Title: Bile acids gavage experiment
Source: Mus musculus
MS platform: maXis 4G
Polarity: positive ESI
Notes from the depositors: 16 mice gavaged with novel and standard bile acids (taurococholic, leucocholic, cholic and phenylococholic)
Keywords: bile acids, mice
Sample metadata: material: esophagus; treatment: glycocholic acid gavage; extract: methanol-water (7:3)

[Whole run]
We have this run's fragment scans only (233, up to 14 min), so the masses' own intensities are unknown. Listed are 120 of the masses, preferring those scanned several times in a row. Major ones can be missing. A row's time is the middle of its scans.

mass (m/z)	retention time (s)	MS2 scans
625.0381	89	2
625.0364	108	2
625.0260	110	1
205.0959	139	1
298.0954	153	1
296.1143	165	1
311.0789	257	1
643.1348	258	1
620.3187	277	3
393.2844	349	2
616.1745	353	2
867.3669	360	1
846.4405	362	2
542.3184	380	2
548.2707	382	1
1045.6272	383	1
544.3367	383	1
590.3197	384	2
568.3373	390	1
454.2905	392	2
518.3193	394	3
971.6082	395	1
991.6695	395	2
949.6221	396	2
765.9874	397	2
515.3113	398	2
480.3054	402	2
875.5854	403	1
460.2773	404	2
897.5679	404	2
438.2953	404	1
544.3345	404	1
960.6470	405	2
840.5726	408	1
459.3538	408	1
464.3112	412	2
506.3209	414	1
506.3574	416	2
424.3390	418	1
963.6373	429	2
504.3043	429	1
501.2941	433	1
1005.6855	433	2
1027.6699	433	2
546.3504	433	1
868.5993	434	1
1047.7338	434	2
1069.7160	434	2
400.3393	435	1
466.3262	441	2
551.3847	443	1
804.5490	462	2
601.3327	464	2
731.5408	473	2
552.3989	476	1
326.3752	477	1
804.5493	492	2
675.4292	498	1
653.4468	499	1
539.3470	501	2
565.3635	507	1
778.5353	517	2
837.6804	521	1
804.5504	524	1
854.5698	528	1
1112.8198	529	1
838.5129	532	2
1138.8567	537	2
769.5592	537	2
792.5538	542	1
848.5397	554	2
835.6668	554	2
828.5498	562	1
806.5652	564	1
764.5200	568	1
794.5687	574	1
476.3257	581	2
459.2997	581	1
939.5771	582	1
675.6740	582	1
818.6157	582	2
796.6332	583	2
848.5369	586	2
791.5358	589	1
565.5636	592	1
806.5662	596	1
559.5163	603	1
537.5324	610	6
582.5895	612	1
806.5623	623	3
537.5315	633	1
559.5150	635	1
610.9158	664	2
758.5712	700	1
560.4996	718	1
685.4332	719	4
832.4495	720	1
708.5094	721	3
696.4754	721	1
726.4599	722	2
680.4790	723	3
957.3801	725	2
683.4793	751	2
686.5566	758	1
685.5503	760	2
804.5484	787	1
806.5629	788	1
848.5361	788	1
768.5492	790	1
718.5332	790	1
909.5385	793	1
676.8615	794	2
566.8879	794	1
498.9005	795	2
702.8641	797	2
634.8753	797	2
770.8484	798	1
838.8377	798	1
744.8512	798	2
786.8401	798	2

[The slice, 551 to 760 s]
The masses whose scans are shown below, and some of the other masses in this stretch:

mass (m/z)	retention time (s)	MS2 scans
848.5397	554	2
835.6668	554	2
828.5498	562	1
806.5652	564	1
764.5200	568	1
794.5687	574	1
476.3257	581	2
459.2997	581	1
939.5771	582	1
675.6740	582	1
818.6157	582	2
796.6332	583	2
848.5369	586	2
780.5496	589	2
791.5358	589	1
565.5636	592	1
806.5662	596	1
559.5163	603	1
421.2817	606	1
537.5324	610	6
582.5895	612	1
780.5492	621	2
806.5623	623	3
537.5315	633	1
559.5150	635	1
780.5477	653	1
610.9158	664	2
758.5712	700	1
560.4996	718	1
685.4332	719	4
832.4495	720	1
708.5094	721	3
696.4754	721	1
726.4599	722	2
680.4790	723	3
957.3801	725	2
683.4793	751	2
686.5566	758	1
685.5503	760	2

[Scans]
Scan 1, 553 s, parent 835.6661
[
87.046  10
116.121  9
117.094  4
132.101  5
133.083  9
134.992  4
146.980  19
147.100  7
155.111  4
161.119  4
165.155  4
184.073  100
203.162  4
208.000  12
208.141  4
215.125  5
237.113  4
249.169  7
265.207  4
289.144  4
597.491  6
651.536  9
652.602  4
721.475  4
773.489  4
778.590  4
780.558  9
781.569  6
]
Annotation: Likely formula C49H91N2O6P ([M+H]+, ion C49H92N2O6P+). Class: Sphingolipids.
Assigned peaks: 208.000 C5H7NO6P+ | 161.119 C8H17O3+ | 132.101 C6H14NO2+

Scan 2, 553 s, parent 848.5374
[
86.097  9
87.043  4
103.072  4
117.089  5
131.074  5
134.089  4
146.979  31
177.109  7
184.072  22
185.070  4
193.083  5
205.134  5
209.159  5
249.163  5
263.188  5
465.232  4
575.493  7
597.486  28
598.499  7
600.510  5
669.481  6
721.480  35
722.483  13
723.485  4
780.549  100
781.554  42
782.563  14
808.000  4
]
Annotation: Best ion formula, uncertain: C45H80NNaO10P+. This ion alone may not settle the call.
Assigned peaks: 263.188 C13H27O5+ | 193.083 C9H14NaO3+ | 86.097 C5H12N+

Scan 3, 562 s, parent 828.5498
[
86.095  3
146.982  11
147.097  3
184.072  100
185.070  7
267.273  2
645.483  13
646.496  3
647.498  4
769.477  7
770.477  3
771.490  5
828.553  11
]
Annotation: Best ion formula, uncertain: C46H80NNaO8P+. Class: Glycerophospholipids. This scan alone may not settle the call.
Assigned peaks: 828.553 precursor | 769.477 C43H71NaO8P+ loss of C3H9N | 146.982 C2H5NaO4P+

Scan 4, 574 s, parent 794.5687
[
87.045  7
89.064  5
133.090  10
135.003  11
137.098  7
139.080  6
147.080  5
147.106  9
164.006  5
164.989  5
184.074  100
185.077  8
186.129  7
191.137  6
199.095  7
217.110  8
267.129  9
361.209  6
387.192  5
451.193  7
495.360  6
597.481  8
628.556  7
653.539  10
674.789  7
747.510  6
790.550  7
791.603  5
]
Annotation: Best ion formula, uncertain: C45H81NO8P+. Class: Glycerophospholipids.
Assigned peaks: 495.360 C29H52O4P+ | 387.192 C19H32O6P+ | 186.129 C13H16N+ | 147.080 C10H11O+ | 133.090 C9H11N+• | 87.045 C4H7O2+

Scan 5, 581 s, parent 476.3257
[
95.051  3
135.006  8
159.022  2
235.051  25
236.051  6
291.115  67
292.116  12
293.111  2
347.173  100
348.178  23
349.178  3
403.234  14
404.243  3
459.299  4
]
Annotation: Composition C28H47NO3P+; not identified further. This scan alone may not settle the call. Much of the strong signal is not assigned to this ion.

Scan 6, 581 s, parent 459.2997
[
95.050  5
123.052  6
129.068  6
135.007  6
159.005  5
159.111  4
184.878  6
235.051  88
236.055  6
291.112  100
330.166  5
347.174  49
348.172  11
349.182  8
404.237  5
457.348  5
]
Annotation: Best ion formula, uncertain: C28H44O3P+. This ion alone may not settle the call.

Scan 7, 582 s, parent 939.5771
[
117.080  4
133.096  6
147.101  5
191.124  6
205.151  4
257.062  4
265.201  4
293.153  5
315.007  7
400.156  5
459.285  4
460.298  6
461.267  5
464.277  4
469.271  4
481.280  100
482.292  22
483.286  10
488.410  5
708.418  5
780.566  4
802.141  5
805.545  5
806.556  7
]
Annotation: Likely formula C28H43O3P ([2M+Na]+, ion C56H86NaO6P2+). Class: Benzene and substituted derivatives. This ion alone may not settle the call.
Assigned peaks: 147.101 C7H15O3+

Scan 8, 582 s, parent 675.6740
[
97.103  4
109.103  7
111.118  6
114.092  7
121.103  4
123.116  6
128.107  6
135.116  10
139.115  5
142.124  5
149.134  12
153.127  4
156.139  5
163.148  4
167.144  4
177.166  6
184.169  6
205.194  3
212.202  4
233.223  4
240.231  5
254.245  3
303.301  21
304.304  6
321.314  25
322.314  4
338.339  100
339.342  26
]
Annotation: Composition C44H87N2O2+; not identified further.

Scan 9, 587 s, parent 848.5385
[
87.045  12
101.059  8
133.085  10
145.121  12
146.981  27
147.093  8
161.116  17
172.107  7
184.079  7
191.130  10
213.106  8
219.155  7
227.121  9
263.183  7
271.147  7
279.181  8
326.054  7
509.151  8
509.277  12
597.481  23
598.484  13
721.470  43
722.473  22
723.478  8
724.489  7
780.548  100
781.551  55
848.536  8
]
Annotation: Best ion formula, uncertain: C45H80NNaO10P+. This ion alone may not settle the call.
Assigned peaks: 848.536 precursor | 279.181 C13H27O6+ | 191.130 C9H19O4+ | 146.981 C3HNO6+• | 87.045 C4H7O2+

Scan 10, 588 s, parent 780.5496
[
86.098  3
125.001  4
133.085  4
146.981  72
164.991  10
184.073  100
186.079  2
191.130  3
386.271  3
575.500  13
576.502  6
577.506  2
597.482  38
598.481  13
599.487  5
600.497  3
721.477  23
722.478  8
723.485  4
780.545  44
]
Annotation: Best ion formula, uncertain: C42H80NNaO8P+. Class: Glycerophospholipids.
Assigned peaks: 780.545 precursor | 721.477 C39H71NaO8P+ loss of C3H9N | 146.981 C2H5NaO4P+

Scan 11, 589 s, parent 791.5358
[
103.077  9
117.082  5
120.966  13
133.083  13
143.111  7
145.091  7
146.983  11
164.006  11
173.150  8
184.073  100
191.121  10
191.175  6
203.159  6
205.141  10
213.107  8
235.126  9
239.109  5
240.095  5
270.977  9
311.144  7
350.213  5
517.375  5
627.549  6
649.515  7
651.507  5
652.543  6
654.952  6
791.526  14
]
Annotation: Best ion formula, uncertain: C45H77NO8P+. What was isolated is the M+1 isotope of that ion.

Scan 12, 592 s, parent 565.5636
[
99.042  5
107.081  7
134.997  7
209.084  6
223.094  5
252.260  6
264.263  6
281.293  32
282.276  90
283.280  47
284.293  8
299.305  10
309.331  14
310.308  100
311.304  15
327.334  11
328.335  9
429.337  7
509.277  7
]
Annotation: Best ion formula, uncertain: C36H73N2O2+. This scan alone may not settle the call.

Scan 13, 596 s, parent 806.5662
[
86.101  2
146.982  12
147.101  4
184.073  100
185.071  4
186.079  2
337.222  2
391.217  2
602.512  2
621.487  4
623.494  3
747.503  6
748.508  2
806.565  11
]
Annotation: Likely the lipid PC 38:6 (C46H80NO8P, [M+H]+).
Assigned peaks: 747.503 C43H72O8P+ loss of C3H9N

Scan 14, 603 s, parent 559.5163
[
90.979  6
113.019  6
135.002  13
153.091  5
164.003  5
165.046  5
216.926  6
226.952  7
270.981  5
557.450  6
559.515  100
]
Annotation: Best ion formula, uncertain: C34H68N2NaO2+. This ion alone may not settle the call.

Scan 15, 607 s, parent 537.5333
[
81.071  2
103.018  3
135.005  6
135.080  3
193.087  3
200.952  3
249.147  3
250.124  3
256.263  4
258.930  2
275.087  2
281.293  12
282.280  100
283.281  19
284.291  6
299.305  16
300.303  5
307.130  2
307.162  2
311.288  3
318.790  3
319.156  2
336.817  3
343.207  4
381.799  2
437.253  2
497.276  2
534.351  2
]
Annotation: [M+H]+ of C34H68N2O2; a weak lead is N-[2-(hexadecanoylamino)ethyl]hexadecanamide, CCCCCCCCCCCCCCCC(=O)NCCNC(=O)CCCCCCCCCCCCCCC or something close to it. This scan alone may not settle the call.
Assigned peaks: 299.305 C18H39N2O+ | 282.280 C18H36NO+ | 256.263 C16H34NO+

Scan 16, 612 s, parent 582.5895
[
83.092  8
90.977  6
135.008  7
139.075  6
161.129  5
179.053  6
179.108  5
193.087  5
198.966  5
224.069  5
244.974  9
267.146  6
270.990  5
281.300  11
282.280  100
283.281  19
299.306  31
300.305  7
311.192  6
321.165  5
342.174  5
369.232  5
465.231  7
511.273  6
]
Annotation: Best ion formula, uncertain: C36H76N3O2+. This scan alone may not settle the call.
Chance of each structure for C36H72N2O2 [M+NH4]+: 0.30 N-[2-(hexadecanoylamino)ethyl]octadecanamide, CCCCCCCCCCCCCCCCCC(=O)NCCNC(=O)CCCCCCCCCCCCCCC | 0.70 other
Assigned peaks: 299.306 C18H39N2O+ | 282.280 C18H36NO+ | 179.108 C11H15O2+ | 161.129 C7H17N2O2+ | 139.075 C8H11O2+

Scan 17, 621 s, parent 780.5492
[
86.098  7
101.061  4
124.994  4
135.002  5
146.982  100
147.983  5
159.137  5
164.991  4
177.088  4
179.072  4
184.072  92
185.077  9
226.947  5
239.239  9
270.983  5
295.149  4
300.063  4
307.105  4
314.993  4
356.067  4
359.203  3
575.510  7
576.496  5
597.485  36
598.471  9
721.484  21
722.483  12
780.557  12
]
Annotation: Best ion formula, uncertain: C44H79NO8P+. Class: Glycerophospholipids.
Assigned peaks: 780.557 precursor | 722.483 C40H69NO8P+ loss of C4H10 | 721.484 C41H70O8P+ loss of C3H9N | 239.239 C16H31O+ | 86.098 C5H12N+

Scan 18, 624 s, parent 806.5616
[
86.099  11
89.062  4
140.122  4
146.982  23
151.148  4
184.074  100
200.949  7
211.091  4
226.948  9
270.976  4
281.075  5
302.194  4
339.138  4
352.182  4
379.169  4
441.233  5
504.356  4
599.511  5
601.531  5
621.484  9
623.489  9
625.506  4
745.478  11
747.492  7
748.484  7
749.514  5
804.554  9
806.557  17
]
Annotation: Likely the lipid PC 38:6 (C46H80NO8P, [M+H]+).
Assigned peaks: 749.514 C43H74O8P+ loss of C3H7N | 621.484 C34H70O7P+ loss of C12H11NO | 601.531 C36H74O4P+ | 151.148 C11H19+

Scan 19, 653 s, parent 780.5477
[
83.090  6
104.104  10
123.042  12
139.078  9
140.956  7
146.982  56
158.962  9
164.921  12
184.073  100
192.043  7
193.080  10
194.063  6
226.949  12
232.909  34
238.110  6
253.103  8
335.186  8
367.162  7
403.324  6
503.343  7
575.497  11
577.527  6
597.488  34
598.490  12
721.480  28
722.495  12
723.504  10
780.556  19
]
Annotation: Likely the lipid PC 36:5 (C44H78NO8P, [M+H]+).
Assigned peaks: 780.556 precursor | 722.495 C41H71O8P+• | 721.480 C41H70O8P+ loss of C3H9N | 335.186 C19H27O5+ | 253.103 C20H13+ | 192.043 C6H11NO4P+

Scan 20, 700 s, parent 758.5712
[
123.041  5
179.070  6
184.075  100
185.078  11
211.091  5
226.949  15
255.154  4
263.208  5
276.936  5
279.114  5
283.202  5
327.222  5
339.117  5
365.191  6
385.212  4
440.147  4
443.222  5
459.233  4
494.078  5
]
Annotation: Likely formula C42H80NO8P ([M+H]+, ion C42H81NO8P+). Class: Glycerophospholipids. This scan alone may not settle the call.
Assigned peaks: 279.114 C15H20O3P+ | 179.070 C10H11O3+

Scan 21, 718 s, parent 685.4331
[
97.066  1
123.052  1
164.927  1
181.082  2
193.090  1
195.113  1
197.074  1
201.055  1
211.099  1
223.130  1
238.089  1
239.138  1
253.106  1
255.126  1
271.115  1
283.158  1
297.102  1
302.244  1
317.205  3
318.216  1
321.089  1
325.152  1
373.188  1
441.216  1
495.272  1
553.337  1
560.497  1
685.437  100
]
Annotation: Best ion formula, uncertain: C42H63NaO4P+. This ion alone may not settle the call.

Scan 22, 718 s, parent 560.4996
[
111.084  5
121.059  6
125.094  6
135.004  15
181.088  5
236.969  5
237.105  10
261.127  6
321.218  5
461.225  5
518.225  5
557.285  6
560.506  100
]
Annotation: Best ion formula, uncertain: C34H67NNaO3+. This ion alone may not settle the call.

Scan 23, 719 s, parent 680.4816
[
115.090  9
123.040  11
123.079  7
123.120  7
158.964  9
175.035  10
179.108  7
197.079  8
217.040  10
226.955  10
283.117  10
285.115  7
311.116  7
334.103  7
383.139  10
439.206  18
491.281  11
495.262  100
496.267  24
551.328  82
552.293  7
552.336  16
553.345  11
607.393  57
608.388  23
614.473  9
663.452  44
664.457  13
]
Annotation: Best ion formula, uncertain: C42H67NO4P+. This scan alone may not settle the call.
Assigned peaks: 663.452 C42H64O4P+ loss of NH3 | 614.473 C38H65NO3P+ loss of C4H2O | 608.388 C37H55NO4P+ loss of C5H12 | 607.393 C38H56O4P+ loss of C4H11N | 553.345 C34H50O4P+ loss of C8H17N | 552.336 C34H49O4P+• | 551.328 C34H48O4P+ loss of C8H19N | 439.206 C26H32O4P+

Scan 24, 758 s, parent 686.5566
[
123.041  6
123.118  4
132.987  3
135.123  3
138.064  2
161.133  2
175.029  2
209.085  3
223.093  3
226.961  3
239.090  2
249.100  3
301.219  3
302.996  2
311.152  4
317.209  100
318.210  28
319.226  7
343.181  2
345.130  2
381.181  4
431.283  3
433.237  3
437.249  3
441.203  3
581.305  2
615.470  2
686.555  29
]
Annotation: Best ion formula, uncertain: C45H74NaO3+. What was isolated is the M+1 isotope of that ion.

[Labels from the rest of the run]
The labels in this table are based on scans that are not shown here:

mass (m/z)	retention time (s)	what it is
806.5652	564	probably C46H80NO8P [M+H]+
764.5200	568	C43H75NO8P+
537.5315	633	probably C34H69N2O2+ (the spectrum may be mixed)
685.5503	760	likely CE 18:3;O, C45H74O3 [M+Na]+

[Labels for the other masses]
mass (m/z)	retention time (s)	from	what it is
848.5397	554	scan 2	tentatively C45H80NNaO10P+
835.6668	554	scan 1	probably C49H91N2O6P [M+H]+
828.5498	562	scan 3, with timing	probably [M+Na]+ of the molecule that gives 806.5652 (C46H80NO8P)
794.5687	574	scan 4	tentatively C45H81NO8P+
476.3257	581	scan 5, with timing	probably [M+NH4]+ of the molecule that gives 939.5771 (C28H43O3P)
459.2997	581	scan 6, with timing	probably [M+H]+ of the molecule that gives 939.5771 (C28H43O3P)
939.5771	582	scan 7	probably C28H43O3P [2M+Na]+
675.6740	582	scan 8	probably C44H87N2O2+
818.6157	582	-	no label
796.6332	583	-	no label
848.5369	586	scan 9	tentatively C45H80NNaO10P+
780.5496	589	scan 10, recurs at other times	tentatively C42H80NNaO8P+ (perhaps background, or a peak's tail)
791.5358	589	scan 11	perhaps an isotope peak of C45H77NO8P+
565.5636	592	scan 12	tentatively C36H73N2O2+
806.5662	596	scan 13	likely PC 38:6, C46H80NO8P [M+H]+
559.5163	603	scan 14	tentatively C34H68N2NaO2+
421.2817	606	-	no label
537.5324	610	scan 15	tentatively N-[2-(hexadecanoylamino)ethyl]hexadecanamide or an isomer, C34H68N2O2 [M+H]+, usually a lab contaminant
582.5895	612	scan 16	tentatively C36H76N3O2+
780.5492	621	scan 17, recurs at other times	tentatively C44H79NO8P+ (perhaps background, or a peak's tail)
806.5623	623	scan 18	likely PC 38:6, C46H80NO8P [M+H]+
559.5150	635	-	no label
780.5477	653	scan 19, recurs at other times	likely PC 36:5, C44H78NO8P [M+H]+ (perhaps background, or a peak's tail)
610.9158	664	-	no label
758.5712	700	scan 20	probably C42H80NO8P [M+H]+
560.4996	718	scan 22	tentatively C34H67NNaO3+
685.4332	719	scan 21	tentatively C42H63NaO4P+
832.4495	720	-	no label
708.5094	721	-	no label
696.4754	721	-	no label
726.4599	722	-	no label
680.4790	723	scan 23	tentatively C42H67NO4P+
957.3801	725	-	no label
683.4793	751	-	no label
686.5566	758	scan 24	perhaps an isotope peak of C45H74NaO3+

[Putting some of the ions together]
- At 564 s, 2 masses probably come from one molecule, C46H80NO8P: 806.5652 [M+H]+ and 828.5498 [M+Na]+.
- At 582 s, 3 masses probably come from one molecule, C28H43O3P: 939.5771 [2M+Na]+, 459.2997 [M+H]+ and 476.3257 [M+NH4]+.